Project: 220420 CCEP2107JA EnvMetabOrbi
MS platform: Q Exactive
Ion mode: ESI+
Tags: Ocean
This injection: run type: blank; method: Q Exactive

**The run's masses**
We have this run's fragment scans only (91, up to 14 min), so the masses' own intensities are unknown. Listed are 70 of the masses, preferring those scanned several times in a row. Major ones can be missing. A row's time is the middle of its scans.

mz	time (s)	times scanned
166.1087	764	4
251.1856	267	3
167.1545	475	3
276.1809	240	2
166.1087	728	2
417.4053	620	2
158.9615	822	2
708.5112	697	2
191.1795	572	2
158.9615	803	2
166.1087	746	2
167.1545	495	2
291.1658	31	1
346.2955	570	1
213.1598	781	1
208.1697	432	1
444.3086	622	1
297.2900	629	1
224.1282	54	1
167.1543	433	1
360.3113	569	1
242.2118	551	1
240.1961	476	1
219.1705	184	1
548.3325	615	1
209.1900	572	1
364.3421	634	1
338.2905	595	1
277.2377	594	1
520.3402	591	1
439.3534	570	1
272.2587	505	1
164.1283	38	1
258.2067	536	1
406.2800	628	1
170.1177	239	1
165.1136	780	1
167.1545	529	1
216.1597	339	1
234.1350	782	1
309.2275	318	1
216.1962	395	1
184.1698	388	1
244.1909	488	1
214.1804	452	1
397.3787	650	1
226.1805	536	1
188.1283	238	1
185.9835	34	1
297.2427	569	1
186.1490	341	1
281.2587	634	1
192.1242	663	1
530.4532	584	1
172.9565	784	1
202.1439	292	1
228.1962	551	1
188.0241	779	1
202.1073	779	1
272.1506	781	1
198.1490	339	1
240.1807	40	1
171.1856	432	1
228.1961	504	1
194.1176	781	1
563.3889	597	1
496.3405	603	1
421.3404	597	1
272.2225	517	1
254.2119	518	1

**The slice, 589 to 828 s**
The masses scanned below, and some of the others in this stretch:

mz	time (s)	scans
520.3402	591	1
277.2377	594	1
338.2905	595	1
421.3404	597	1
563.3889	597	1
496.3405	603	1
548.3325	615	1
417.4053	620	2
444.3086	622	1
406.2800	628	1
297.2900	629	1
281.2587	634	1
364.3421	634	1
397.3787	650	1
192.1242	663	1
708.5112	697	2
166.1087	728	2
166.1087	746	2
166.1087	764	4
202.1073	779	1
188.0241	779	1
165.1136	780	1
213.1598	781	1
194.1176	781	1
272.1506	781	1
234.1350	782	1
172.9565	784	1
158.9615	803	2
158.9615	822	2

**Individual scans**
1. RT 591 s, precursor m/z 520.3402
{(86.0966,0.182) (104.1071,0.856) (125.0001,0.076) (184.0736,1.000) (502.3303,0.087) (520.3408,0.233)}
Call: Level 3: LPC 18:2 | C26H50NO7P | [M+H]+.
Assigned peaks: 520.3408 precursor | 502.3303 C26H49NO6P+ | 184.0736 C5H15NO4P+ | 125.0001 C2H6O4P+ | 104.1071 C5H14NO+ | 86.0966 C5H12N+

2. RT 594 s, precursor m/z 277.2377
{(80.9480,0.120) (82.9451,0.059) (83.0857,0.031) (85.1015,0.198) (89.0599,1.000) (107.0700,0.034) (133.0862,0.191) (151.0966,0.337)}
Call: Likely 2-[2-(2-nonoxyethoxy)ethoxy]ethanol, CCCCCCCCCOCCOCCOCCO (C15H32O4, [M+H]+). Confidence 0.73. Class: Organooxygen compounds.
Assigned peaks: 151.0966 C6H15O4+ from *OCCOCCOCCO | 85.1015 C6H13+ from *CCCCCC
Structure candidates for C15H32O4 [M+H]+, most likely first: 2-[2-(2-nonoxyethoxy)ethoxy]ethanol, CCCCCCCCCOCCOCCOCCO (73%) | 2-[2-[2-(2-methyloctoxy)ethoxy]ethoxy]ethanol, CCCCCCC(C)COCCOCCOCCO (3%) | none of these (24%)

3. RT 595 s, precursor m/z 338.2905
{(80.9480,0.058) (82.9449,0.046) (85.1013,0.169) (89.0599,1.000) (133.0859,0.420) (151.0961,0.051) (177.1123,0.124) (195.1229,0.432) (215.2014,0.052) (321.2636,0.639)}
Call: Likely formula C17H36O5 ([M+NH4]+, ion C17H40NO5+). Confidence 0.99. Class: Organooxygen compounds.
Assigned peaks: 321.2636 C17H37O5+ | 195.1229 C8H19O5+ | 151.0961 C6H15O4+ | 85.1013 C6H13+
Structure candidates for C17H36O5 [M+NH4]+, most likely first: 2-[2-[2-(2-nonoxyethoxy)ethoxy]ethoxy]ethanol, CCCCCCCCCOCCOCCOCCOCCO (34%) | 2-[2-[2-[2-(7-methyloctoxy)ethoxy]ethoxy]ethoxy]ethanol, CC(C)CCCCCCOCCOCCOCCOCCO (6%) | none of these (60%)

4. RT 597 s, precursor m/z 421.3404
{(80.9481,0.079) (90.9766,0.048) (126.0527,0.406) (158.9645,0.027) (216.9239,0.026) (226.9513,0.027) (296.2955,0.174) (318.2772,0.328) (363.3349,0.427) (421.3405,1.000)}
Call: [M+Na]+ of C23H46N2O3; probably pendecamaine, CCCCCCCCCCCCCCCC(=O)NCCC[N+](C)(C)CC(=O)[O-] or a near isomer. Confidence 0.77.
Assigned peaks: 421.3405 precursor | 363.3349 C21H44N2NaO+ | 318.2772 C19H37NNaO+ | 296.2955 C19H38NO+ | 126.0527 C4H9NNaO2+

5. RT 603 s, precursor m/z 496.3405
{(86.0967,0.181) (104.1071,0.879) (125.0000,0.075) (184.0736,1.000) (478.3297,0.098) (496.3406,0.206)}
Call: [M+H]+ of LPC 16:0, C24H50NO7P (rule-based lipid annotation).
Assigned peaks: 496.3406 precursor | 478.3297 C24H49NO6P+ | 184.0736 C5H15NO4P+ | 125.0000 C2H6O4P+ | 104.1071 C5H14NO+ | 86.0967 C5H12N+

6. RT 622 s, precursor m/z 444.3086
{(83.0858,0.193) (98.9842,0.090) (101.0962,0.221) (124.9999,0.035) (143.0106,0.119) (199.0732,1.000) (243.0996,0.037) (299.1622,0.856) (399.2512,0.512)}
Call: Likely formula C20H43O7P ([M+NH4]+, ion C20H47NO7P+). Confidence 0.85.
Assigned peaks: 399.2512 C18H40O7P+ | 299.1622 C12H28O6P+ | 199.0732 C6H16O5P+ | 143.0106 C2H8O5P+ | 101.0962 C6H13O+ | 98.9842 H4O4P+ | 83.0858 C6H11+
Structure candidates for C20H43O7P [M+NH4]+, most likely first: CCCCCCOCCOP(=O)(OCCOCCCC)OCCOCCCC (in silico) (10%) | none of these (90%)

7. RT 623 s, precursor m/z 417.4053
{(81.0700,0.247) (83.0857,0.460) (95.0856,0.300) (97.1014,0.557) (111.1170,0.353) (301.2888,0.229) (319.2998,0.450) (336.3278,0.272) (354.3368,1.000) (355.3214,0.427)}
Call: Small ions: 111.1170 C8H15+, 97.1014 C7H13+, 95.0856 C7H11+, 83.0857 C6H11+, 81.0700 C6H9+. Candidate ion formulas, none certain: C24H53N2O3+ 0.12. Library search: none.

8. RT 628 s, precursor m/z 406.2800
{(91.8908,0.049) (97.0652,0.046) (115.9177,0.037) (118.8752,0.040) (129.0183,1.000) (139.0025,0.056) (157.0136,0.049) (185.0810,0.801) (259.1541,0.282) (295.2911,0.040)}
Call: Likely formula C20H36O7 ([M+NH4]+, ion C20H40NO7+). Confidence 0.99. Class: Carboxylic acids and derivatives.
Assigned peaks: 259.1541 C13H23O5+ | 185.0810 C9H13O4+ | 157.0136 C6H5O5+ | 129.0183 C5H5O4+ | 97.0652 C6H9O+
Structure candidates for C20H36O7 [M+NH4]+, most likely first: CCCCCCOC(=O)C(O)(CC(=O)OCCCC)CC(=O)OCCCC (28%) | CCCCCCOC(=O)CC(O)(CC(=O)OCCCC)C(=O)OCCCC (in silico) (15%) | tributyl 2-ethoxypropane-1,2,3-tricarboxylate, CCCCOC(=O)CC(CC(=O)OCCCC)(OCC)C(=O)OCCCC (4%) | none of these (53%)

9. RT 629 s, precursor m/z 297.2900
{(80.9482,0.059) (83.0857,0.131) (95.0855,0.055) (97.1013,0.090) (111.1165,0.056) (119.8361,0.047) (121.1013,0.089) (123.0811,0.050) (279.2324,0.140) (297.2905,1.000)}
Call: Likely formula C18H36N2O ([M+H]+, ion C18H37N2O+). Confidence 0.72.
Assigned peaks: 297.2905 precursor | 123.0811 C8H11O+ | 121.1013 C9H13+ | 111.1165 C8H15+ | 97.1013 C7H13+ | 95.0855 C7H11+ | 83.0857 C6H11+

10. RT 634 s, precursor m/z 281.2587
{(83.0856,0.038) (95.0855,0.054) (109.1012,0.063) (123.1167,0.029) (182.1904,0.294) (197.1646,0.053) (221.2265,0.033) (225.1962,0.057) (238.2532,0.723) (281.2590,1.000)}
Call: Composition C17H33N2O+; not identified further. Confidence 0.99.
Assigned peaks: 281.2590 precursor | 238.2532 C16H32N+ | 225.1962 C13H25N2O+ | 221.2265 C16H29+ | 197.1646 C11H21N2O+ | 182.1904 C12H24N+ | 123.1167 C9H15+ | 109.1012 C8H13+ | 95.0855 C7H11+ | 83.0856 C6H11+

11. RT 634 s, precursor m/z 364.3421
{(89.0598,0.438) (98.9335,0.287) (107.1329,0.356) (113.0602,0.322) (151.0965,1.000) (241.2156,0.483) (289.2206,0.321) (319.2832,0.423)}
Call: Ion formula probably C20H46NO4+.

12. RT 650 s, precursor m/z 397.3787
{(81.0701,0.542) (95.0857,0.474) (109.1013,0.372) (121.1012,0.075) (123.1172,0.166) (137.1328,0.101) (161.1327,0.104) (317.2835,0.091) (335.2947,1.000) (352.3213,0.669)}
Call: Precursor loses C2H7N to 352.3213. Small ions: 161.1327 C12H17+, 137.1328 C10H17+, 123.1172 C9H15+, 121.1012 C9H13+, 109.1013 C8H13+, 95.0857 C7H11+, 81.0701 C6H9+. Candidate ion formulas, none certain: C24H49N2O2+ 0.15. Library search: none.

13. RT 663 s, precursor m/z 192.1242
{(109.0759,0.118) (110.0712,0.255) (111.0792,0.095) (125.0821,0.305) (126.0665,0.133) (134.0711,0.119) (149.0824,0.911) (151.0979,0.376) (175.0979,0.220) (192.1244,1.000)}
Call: Composition C9H14N5+; not identified further. Confidence 0.98.
Assigned peaks: 192.1244 precursor | 175.0979 C9H11N4+ | 151.0979 C7H11N4+ | 149.0824 C7H9N4+ | 134.0711 C7H8N3+ | 125.0821 C5H9N4+ | 110.0712 C5H8N3+ | 109.0759 C6H9N2+

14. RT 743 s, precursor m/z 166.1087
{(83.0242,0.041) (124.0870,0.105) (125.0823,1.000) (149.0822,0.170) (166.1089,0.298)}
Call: Composition C7H12N5+; not identified further. Confidence 1.00.
Assigned peaks: 166.1089 precursor | 149.0822 C7H9N4+ | 125.0823 C5H9N4+ | 124.0870 C6H10N3+

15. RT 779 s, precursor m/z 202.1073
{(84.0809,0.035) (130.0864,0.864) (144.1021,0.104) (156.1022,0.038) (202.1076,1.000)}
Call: Composition C9H16NO4+; not identified further. Confidence 1.00. Class: Carboxylic acids and derivatives.
Assigned peaks: 202.1076 precursor | 156.1022 C8H14NO2+ | 144.1021 C7H14NO2+ | 130.0864 C6H12NO2+ | 84.0809 C5H10N+

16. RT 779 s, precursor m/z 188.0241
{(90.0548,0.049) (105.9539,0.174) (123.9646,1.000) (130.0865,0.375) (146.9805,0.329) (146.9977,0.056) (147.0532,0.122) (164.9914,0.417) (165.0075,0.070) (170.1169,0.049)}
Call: Likely iron adduct ion: FeC5H12N2O2+. This scan alone may not settle the call. Confidence 0.79.

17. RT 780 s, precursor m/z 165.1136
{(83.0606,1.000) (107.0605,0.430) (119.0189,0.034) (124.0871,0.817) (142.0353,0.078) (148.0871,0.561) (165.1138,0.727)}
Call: Composition C8H13N4+; not identified further. Confidence 1.00.
Assigned peaks: 165.1138 precursor | 148.0871 C8H10N3+ | 124.0871 C6H10N3+ | 107.0605 C6H7N2+ | 83.0606 C4H7N2+

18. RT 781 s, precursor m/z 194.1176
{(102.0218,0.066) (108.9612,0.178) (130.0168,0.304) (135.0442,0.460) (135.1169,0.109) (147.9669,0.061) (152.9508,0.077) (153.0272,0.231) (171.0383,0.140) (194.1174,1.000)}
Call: Ion formula probably C11H16NO2+.

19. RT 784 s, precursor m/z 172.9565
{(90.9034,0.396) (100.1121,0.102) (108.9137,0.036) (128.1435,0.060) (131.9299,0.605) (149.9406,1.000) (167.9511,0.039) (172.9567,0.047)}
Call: Likely inorganic or metal-containing ion. Confidence 0.80.

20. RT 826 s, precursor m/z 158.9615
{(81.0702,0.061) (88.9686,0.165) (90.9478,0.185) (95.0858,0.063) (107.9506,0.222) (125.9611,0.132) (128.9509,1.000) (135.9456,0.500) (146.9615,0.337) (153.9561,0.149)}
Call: Likely salt cluster ion. Confidence 0.80.

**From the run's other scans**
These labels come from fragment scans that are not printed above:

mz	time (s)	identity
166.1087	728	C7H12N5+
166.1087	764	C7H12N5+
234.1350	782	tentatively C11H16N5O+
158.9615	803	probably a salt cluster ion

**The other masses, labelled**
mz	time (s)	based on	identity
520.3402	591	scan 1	LPC 18:2, C26H50NO7P [M+H]+
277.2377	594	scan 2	likely 2-[2-(2-nonoxyethoxy)ethoxy]ethanol, C15H32O4 [M+H]+, usually a lab contaminant
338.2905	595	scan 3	probably C17H36O5 [M+NH4]+
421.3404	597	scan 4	likely pendecamaine or an isomer, C23H46N2O3 [M+Na]+, usually a lab contaminant
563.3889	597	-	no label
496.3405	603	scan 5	LPC 16:0, C24H50NO7P [M+H]+
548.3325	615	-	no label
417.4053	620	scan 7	no label
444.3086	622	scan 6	probably C20H43O7P [M+NH4]+
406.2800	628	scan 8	probably C20H36O7 [M+NH4]+
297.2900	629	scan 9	probably C18H36N2O [M+H]+
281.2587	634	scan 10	C17H33N2O+
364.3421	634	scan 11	tentatively C20H46NO4+
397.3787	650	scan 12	no label
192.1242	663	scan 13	C9H14N5+
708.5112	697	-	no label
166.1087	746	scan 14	C7H12N5+
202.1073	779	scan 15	C9H16NO4+
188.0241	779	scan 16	probably an iron adduct ion
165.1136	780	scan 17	C8H13N4+
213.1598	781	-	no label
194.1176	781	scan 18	tentatively C11H16NO2+
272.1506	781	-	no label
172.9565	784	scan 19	probably an inorganic or metal-containing ion
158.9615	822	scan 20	probably a salt cluster ion